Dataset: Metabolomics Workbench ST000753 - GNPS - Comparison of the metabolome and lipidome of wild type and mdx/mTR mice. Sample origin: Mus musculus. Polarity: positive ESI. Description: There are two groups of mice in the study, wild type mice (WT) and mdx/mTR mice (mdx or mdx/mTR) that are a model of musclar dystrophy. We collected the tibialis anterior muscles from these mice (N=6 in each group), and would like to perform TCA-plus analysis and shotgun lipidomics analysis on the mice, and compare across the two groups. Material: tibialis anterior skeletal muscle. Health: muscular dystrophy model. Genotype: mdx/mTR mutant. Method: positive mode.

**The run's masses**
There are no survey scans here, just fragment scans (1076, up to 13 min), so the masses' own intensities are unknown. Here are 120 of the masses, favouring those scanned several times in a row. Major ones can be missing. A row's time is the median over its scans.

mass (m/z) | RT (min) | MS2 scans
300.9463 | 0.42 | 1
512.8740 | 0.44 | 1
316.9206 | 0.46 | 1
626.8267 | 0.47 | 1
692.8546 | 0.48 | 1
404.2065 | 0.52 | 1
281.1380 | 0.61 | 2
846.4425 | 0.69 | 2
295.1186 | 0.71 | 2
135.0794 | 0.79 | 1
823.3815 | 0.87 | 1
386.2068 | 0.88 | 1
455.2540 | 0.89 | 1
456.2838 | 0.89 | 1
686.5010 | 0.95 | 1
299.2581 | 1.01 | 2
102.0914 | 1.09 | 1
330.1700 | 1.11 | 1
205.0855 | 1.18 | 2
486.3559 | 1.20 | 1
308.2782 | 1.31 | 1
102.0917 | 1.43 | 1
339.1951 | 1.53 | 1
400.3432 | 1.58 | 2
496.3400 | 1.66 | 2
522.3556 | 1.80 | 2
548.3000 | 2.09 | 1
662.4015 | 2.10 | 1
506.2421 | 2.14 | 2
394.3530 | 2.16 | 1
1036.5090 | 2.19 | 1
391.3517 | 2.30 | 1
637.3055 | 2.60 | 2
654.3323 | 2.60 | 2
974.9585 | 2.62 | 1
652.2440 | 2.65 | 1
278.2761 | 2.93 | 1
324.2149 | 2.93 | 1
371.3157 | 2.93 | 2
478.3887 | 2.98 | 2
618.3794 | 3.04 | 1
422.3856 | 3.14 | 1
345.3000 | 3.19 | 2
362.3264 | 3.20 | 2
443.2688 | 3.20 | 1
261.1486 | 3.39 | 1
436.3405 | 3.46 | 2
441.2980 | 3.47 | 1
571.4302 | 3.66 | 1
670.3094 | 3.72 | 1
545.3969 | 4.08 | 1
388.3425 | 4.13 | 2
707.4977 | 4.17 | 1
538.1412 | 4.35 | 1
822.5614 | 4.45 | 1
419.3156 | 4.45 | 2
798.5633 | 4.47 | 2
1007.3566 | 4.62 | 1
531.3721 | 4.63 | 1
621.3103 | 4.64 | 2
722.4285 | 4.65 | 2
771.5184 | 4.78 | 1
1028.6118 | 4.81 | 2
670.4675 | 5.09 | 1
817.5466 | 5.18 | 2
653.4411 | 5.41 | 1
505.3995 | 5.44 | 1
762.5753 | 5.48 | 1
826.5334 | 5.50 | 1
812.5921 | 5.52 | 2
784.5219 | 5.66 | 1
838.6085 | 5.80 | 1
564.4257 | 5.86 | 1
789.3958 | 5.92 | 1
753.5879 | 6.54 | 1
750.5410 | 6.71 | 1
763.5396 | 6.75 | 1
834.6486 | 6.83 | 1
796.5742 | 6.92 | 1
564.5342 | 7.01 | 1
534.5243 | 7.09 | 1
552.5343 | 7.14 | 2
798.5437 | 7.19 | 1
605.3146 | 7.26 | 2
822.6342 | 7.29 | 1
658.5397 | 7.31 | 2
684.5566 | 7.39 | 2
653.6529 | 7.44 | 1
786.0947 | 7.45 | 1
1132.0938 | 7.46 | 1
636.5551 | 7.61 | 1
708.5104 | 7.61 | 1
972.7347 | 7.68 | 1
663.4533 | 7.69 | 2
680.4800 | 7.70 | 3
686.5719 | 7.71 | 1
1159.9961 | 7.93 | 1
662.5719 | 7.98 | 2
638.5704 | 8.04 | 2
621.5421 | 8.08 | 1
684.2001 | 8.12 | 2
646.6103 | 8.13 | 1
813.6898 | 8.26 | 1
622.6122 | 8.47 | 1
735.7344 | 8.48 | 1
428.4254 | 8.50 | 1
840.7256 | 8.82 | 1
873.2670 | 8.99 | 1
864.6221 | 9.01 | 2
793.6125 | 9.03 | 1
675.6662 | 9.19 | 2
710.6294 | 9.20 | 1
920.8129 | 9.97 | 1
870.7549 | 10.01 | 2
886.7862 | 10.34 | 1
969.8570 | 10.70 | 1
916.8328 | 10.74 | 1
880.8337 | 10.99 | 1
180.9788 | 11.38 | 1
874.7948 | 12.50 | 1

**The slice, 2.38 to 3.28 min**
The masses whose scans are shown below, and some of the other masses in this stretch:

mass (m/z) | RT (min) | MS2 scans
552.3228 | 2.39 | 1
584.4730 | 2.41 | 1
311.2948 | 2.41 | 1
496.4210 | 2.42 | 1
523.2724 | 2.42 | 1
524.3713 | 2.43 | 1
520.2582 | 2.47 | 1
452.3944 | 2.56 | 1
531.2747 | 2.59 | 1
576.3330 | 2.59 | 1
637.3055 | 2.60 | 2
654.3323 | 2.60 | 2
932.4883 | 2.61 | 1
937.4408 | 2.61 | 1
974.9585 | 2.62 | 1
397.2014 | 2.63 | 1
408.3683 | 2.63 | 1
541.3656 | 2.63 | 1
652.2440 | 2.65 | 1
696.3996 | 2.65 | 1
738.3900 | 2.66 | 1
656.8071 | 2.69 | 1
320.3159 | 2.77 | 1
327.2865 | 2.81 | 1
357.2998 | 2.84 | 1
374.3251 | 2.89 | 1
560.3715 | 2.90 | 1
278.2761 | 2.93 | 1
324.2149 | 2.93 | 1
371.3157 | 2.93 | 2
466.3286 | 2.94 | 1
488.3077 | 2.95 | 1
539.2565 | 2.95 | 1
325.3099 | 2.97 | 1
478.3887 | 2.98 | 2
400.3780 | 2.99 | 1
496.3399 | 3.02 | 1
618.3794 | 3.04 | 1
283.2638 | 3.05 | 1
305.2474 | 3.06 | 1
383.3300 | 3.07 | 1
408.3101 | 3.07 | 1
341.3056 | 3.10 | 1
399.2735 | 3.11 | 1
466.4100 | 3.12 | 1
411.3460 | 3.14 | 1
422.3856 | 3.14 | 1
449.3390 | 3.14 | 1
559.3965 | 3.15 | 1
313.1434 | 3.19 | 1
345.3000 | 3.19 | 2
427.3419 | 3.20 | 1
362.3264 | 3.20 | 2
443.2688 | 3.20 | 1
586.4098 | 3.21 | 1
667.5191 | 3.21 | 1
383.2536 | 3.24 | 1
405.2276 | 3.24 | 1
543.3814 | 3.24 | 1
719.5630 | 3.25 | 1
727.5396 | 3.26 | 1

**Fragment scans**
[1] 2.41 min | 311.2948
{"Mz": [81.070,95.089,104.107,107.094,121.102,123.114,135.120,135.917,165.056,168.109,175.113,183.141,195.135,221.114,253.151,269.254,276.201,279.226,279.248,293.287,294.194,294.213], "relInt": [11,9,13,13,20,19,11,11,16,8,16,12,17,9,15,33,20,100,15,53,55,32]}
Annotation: Best ion formula, uncertain: C20H39O2+.

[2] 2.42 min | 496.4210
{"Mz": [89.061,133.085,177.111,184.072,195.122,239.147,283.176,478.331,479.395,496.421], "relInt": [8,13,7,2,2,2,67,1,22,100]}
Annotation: C26H58NO7+; most likely C26H54O7 as [M+NH4]+. No structure assigned. (p = 0.99). Class: Organooxygen compounds.
Assigned peaks: m/z 496.421 C26H58NO7+ (precursor); m/z 479.395 C26H55O7+ loss of NH3; m/z 283.176 C12H27O7+

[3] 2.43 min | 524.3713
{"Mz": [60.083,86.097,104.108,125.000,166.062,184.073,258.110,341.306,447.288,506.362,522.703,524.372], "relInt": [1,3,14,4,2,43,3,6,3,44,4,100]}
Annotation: lysophosphatidylcholine; LPC 18:0; C26H54NO7P; [M+H]+. The spectrum gives chain length, not branching or attachment site.
Assigned peaks: m/z 524.372 C26H55NO7P+ (precursor); m/z 506.362 C26H53NO6P+ loss of H2O; m/z 447.288 C23H44O6P+; m/z 341.306 C21H41O3+; m/z 258.110 C8H21NO6P+; m/z 184.073 C5H15NO4P+; m/z 125.000 C2H6O4P+; m/z 104.108 C5H14NO+; m/z 86.097 C5H12N+

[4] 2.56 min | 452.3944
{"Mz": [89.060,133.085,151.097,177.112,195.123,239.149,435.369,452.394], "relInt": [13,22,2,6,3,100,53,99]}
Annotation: C24H54NO6+; most likely C24H50O6 as [M+NH4]+. No structure assigned. (p = 0.98). Class: Organooxygen compounds.
Assigned peaks: m/z 452.394 C24H54NO6+ (precursor); m/z 435.369 C24H51O6+ loss of NH3; m/z 239.149 C10H23O6+
Candidates for C24H50O6 [M+NH4]+, with the chance of each: CCCCCCCCCCCCCCOCCOCCOCCOCCOCCO 0.43; CCCCCCCCCCCCC(C)OCCOCCOCCOCCOCCO (in silico) 0.05; something else 0.52

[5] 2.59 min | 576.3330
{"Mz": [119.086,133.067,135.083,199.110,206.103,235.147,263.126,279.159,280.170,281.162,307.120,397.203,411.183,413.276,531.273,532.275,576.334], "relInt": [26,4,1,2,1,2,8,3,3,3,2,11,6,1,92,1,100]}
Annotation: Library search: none. Ranked ion formulas (unconfirmed): C30H51NNaO6S+ 0.08. Mass differences fit C2H7N to 531.273. Fragments with one fitting formula: 119.086 C9H11+.

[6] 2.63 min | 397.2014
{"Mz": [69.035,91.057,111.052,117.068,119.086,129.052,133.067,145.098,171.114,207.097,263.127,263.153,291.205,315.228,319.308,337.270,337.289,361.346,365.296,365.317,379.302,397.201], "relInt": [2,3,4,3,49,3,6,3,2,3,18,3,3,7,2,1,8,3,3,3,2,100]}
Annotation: Best ion formula, uncertain: C24H29O5+. This scan alone may not settle the call. (p = 0.69).
Assigned peaks: m/z 397.201 C24H29O5+ (precursor); m/z 263.127 C15H19O4+; m/z 119.086 C9H11+

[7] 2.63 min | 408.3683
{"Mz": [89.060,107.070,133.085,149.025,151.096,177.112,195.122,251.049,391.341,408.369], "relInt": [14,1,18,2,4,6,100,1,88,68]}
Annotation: Tentatively 2-[2-[2-(2-tetradecoxyethoxy)ethoxy]ethoxy]ethanol, CCCCCCCCCCCCCCOCCOCCOCCOCCO or a related isomer (C22H46O5, [M+NH4]+). (p = 0.51). Class: Organooxygen compounds.
Assigned peaks: m/z 408.369 C22H50NO5+ (precursor); m/z 391.341 C22H47O5+ loss of NH3; m/z 195.122 C8H19O5+; m/z 151.096 C6H15O4+

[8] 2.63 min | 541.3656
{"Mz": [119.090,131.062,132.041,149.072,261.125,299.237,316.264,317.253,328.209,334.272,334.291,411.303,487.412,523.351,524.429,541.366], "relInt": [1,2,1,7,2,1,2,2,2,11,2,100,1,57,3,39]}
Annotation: C29H53N2O5S+; most likely C29H52N2O5S as [M+H]+. No structure assigned. (p = 0.93). Class: Fatty Acyls.
Assigned peaks: m/z 541.366 C29H53N2O5S+ (precursor); m/z 411.303 C23H43N2O2S+; m/z 334.272 C21H36NO2+; m/z 149.072 C8H9N2O+
Candidates for C29H52N2O5S [M+H]+, with the chance of each: CCCCCC=CCC=CCCCCCCCC(=O)SCCNC(=O)CCNC(=O)C(O)C(C)(C)CO (in silico) 0.20; something else 0.80

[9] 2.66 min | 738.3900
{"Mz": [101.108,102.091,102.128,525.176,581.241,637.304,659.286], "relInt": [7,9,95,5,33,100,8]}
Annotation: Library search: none. No formula scored well. Fragments with one fitting formula: 102.128 C6H16N+, 101.108 C5H13N2+.

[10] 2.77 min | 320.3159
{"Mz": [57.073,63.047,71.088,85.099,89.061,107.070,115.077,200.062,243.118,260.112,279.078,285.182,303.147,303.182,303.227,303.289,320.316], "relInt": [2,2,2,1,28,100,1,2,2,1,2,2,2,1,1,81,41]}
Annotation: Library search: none. No formula scored well. Mass differences fit NH3 to 303.289. Fragments with one fitting formula: 107.070 C4H11O3+.

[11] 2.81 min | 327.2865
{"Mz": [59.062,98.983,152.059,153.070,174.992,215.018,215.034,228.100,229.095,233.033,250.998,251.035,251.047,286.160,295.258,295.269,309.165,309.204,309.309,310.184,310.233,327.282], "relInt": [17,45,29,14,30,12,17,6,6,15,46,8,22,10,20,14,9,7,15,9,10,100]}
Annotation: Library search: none. No formula scored well.

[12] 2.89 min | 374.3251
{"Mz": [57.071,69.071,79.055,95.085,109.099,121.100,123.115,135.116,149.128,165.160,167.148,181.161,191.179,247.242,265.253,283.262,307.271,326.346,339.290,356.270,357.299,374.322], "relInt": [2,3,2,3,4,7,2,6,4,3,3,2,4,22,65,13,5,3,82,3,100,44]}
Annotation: Probably MG 18:1, C21H40O4, as [M+NH4]+. (p = 0.90).
Assigned peaks: m/z 374.322 C21H44NO4+ (precursor); m/z 357.299 C21H41O4+ loss of NH3; m/z 339.290 C21H39O3+ loss of H2O + NH3; m/z 283.262 C18H35O2+ loss of C3H9NO2; m/z 265.253 C18H33O+; m/z 247.242 C18H31+; m/z 135.116 C10H15+

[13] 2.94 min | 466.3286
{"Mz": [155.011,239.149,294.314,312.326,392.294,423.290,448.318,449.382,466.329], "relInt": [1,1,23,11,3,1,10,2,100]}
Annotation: C23H49NO6P+; most likely C23H48NO6P as [M+H]+. No structure assigned. (p = 0.98). Class: Glycerophospholipids.
Assigned peaks: m/z 466.329 C23H49NO6P+ (precursor); m/z 448.318 C23H47NO5P+ loss of H2O; m/z 392.294 C20H43NO4P+ loss of C3H6O2; m/z 312.326 C20H42NO+; m/z 294.314 C20H40N+

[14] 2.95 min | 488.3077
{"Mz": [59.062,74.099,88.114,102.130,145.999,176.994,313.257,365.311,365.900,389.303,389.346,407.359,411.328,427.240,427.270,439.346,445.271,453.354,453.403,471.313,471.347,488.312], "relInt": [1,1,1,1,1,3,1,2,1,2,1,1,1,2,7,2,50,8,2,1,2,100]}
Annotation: Elutes with scan 13, and together they fit one molecule, C23H48NO6P, as [M+H]+ there and [M+Na]+ here. That would make the ion C23H48NNaO6P+.
Assigned peaks: m/z 488.312 C23H48NNaO6P+ (precursor); m/z 445.271 C21H43NaO6P+ loss of C2H5N

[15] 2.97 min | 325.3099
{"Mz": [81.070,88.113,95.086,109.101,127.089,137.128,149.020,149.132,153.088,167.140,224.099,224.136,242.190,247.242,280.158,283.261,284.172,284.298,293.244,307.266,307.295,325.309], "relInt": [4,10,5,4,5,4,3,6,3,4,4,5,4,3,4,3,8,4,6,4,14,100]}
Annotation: Best ion formula, uncertain: C21H41O2+.

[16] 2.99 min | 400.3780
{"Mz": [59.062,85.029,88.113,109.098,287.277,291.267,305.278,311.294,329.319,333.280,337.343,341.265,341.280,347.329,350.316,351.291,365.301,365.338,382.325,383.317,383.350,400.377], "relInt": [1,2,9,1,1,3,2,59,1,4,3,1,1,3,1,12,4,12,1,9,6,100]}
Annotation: Best ion formula, uncertain: C24H50NO3+. (p = 0.75).
Assigned peaks: m/z 400.377 C24H50NO3+ (precursor); m/z 383.350 C24H47O3+ loss of NH3; m/z 347.329 C24H43O+ loss of 2 H2O + NH3; m/z 311.294 C20H39O2+ loss of C4H11NO; m/z 88.113 C5H14N+
Candidates, with the chance of each: 2-hydroxyethyl-dimethyl-(2-octadecanoyloxyethyl)azanium, CCCCCCCCCCCCCCCCCC(=O)OCC[N+](C)(C)CCO as [M]+ 0.10; 23-oxotetracosanoic acid, CC(=O)CCCCCCCCCCCCCCCCCCCCCC(=O)O as [M+NH4]+ 0.04; something else 0.86

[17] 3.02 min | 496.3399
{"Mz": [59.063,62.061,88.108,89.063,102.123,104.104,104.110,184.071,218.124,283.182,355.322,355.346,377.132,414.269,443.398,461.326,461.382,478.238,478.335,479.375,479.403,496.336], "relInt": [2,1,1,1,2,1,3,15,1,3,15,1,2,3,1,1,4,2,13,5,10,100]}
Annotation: Best ion formula, uncertain: C24H51NO7P+.

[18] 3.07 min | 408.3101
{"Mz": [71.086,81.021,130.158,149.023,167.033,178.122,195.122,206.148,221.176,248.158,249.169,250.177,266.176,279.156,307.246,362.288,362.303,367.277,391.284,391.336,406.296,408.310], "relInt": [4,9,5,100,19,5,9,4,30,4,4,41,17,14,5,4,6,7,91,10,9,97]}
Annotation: Ion formula C24H42NO4+; adduct and structure open. (p = 0.99). Class: Benzene and substituted derivatives.
Assigned peaks: m/z 408.310 C24H42NO4+ (precursor); m/z 391.284 C24H39O4+ loss of NH3; m/z 266.176 C15H24NO3+; m/z 221.176 C14H23NO+•; m/z 178.122 C11H16NO+; m/z 149.023 C8H5O3+

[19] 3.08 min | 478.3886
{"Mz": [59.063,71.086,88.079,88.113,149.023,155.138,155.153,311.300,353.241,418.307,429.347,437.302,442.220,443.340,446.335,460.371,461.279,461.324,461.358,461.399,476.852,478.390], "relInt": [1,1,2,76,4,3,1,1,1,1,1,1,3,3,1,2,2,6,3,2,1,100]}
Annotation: Ion formula C29H52NO4+; adduct and structure open. This scan alone may not settle the call. (p = 0.94).
Assigned peaks: m/z 478.390 C29H52NO4+ (precursor); m/z 149.023 C8H5O3+; m/z 88.113 C5H14N+

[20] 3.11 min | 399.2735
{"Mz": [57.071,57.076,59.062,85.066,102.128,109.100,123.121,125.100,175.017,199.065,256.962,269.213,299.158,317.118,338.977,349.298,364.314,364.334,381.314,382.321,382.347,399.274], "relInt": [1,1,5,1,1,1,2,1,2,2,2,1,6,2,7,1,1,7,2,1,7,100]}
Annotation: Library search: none. No formula scored well. Fragments with one fitting formula: 109.100 C8H13+, 102.128 C6H16N+.

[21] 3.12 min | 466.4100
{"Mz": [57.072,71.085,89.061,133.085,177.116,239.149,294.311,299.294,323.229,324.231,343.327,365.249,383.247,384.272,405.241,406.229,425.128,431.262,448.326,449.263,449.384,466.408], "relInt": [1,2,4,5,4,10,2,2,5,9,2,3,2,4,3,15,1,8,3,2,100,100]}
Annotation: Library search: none. No formula scored well. Mass differences fit NH3 to 449.384.

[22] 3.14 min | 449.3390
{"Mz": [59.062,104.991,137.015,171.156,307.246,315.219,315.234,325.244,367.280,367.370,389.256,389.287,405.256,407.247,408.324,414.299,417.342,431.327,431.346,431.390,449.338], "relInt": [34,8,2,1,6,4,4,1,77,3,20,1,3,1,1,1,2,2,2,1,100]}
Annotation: Best ion formula, uncertain: C26H45N2O4+. This ion alone may not settle the call.

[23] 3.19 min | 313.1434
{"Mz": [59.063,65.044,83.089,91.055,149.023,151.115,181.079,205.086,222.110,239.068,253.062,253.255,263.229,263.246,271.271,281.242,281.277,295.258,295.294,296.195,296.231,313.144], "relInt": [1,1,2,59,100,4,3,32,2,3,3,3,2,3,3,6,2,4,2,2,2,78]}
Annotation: [M+H]+ of C19H20O4; probably Benzyl butyl phthalate, CCCCOC(=O)c1ccccc1C(=O)OCc1ccccc1 or a near isomer. (p = 0.87). Class: Benzene and substituted derivatives. This scan alone may not settle the call.
Assigned peaks: m/z 313.144 C19H21O4+ (precursor); m/z 205.086 C12H13O3+; m/z 149.023 C8H5O3+; m/z 91.055 C7H7+

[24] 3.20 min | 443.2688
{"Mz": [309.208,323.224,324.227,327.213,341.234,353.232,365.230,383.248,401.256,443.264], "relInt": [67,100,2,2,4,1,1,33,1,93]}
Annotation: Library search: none. Ranked ion formulas (unconfirmed): C21H39N4O4S+ 0.16. Mass differences fit C2H4O2 to 383.248.

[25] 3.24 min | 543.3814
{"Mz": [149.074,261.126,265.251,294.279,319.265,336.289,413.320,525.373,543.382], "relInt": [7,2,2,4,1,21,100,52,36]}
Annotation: C29H55N2O5S+; most likely C29H54N2O5S as [M+H]+. No structure assigned. (p = 0.95). Class: Fatty Acyls.
Assigned peaks: m/z 543.382 C29H55N2O5S+ (precursor); m/z 525.373 C29H53N2O4S+ loss of H2O; m/z 413.320 C23H45N2O2S+; m/z 336.289 C21H38NO2+; m/z 149.074 C5H13N2OS+
Candidates for C29H54N2O5S [M+H]+, with the chance of each: CCCCCCCCC=CCCCCCCCC(=O)SCCNC(=O)CCNC(=O)C(O)C(C)(C)CO (in silico) 0.17; something else 0.83

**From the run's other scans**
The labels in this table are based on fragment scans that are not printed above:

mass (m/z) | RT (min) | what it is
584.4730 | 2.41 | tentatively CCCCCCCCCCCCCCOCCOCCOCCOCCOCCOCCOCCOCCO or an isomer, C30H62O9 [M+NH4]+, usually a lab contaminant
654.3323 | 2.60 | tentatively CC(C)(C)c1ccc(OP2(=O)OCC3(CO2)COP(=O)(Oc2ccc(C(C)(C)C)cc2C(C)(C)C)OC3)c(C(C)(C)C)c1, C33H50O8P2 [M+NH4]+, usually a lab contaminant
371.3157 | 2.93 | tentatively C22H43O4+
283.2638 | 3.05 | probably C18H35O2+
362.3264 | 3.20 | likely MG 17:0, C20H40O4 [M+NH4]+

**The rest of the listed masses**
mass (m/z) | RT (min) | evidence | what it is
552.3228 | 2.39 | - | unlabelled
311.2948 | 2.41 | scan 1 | tentatively C20H39O2+
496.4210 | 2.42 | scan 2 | probably C26H54O7 [M+NH4]+, in a PEG-type series, so probably a contaminant
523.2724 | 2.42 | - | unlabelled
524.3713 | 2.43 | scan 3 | LPC 18:0, C26H54NO7P [M+H]+
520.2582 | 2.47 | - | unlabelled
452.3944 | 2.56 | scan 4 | probably C24H50O6 [M+NH4]+, in a PEG-type series, so probably a contaminant
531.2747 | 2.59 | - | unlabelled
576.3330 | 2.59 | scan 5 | unlabelled
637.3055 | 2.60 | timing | probably [M+H]+ of the molecule that gives 654.3323 (C33H50O8P2), usually a lab contaminant
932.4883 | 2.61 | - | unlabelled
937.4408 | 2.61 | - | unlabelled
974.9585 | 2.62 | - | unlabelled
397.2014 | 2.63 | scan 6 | tentatively C24H29O5+
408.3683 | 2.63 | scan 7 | tentatively 2-[2-[2-(2-tetradecoxyethoxy)ethoxy]ethoxy]ethanol or an isomer, C22H46O5 [M+NH4]+, usually a lab contaminant
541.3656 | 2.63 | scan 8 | probably C29H52N2O5S [M+H]+
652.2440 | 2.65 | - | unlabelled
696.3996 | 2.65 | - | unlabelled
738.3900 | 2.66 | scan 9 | unlabelled
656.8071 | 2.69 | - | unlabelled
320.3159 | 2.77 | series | probably an ethoxylated polymer, one of a series with steps of C2H4O
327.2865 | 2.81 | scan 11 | unlabelled
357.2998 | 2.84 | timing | probably [M+H]+ of the molecule that gives 374.3251 (likely MG 18:1)
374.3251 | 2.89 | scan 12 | likely MG 18:1, C21H40O4 [M+NH4]+
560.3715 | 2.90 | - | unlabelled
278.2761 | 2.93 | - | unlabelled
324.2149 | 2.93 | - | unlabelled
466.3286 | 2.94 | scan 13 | probably C23H48NO6P [M+H]+
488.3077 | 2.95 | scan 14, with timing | probably [M+Na]+ of the molecule that gives 466.3286 (C23H48NO6P)
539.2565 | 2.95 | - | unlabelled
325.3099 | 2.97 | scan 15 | tentatively C21H41O2+
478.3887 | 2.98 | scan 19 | probably C29H52NO4+
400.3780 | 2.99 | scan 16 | tentatively C24H50NO3+
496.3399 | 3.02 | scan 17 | tentatively C24H51NO7P+
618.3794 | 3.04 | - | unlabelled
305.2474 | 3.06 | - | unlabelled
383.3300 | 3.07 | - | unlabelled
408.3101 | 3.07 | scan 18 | C24H42NO4+
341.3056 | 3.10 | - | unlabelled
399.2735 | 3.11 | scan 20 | unlabelled
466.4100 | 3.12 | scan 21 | unlabelled
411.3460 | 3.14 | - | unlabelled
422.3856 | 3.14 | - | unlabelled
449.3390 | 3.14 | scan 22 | tentatively C26H45N2O4+
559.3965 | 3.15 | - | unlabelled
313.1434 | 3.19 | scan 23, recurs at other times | likely Benzyl butyl phthalate or an isomer, C19H20O4 [M+H]+, usually a lab contaminant (perhaps background, or a peak's tail)
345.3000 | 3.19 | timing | probably [M+H]+ of the molecule that gives 362.3264 (likely MG 17:0)
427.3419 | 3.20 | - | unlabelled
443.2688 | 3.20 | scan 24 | unlabelled
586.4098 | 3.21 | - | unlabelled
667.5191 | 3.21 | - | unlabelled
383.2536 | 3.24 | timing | probably [M+K]+ of the molecule that gives 362.3264 (likely MG 17:0)
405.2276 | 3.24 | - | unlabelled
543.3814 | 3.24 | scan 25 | probably C29H54N2O5S [M+H]+
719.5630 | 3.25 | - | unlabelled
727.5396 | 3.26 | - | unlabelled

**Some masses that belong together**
- At 2.60 min, 2 masses probably come from one molecule, tentatively CC(C)(C)c1ccc(OP2(=O)OCC3(CO2)COP(=O)(Oc2ccc(C(C)(C)C)cc2C(C)(C)C)OC3)c(C(C)(C)C)c1 (C33H50O8P2), usually a lab contaminant: 654.3323 [M+NH4]+ and 637.3055 [M+H]+.
- At 2.89 min, 2 masses probably come from one molecule, likely MG 18:1 (C21H40O4): 374.3251 [M+NH4]+ and 357.2998 [M+H]+.
- At 2.94 min, 2 masses probably come from one molecule, C23H48NO6P: 466.3286 [M+H]+ and 488.3077 [M+Na]+.
- At 3.20 min, 3 masses probably come from one molecule, likely MG 17:0 (C20H40O4): 362.3264 [M+NH4]+, 345.3000 [M+H]+ and 383.2536 [M+K]+.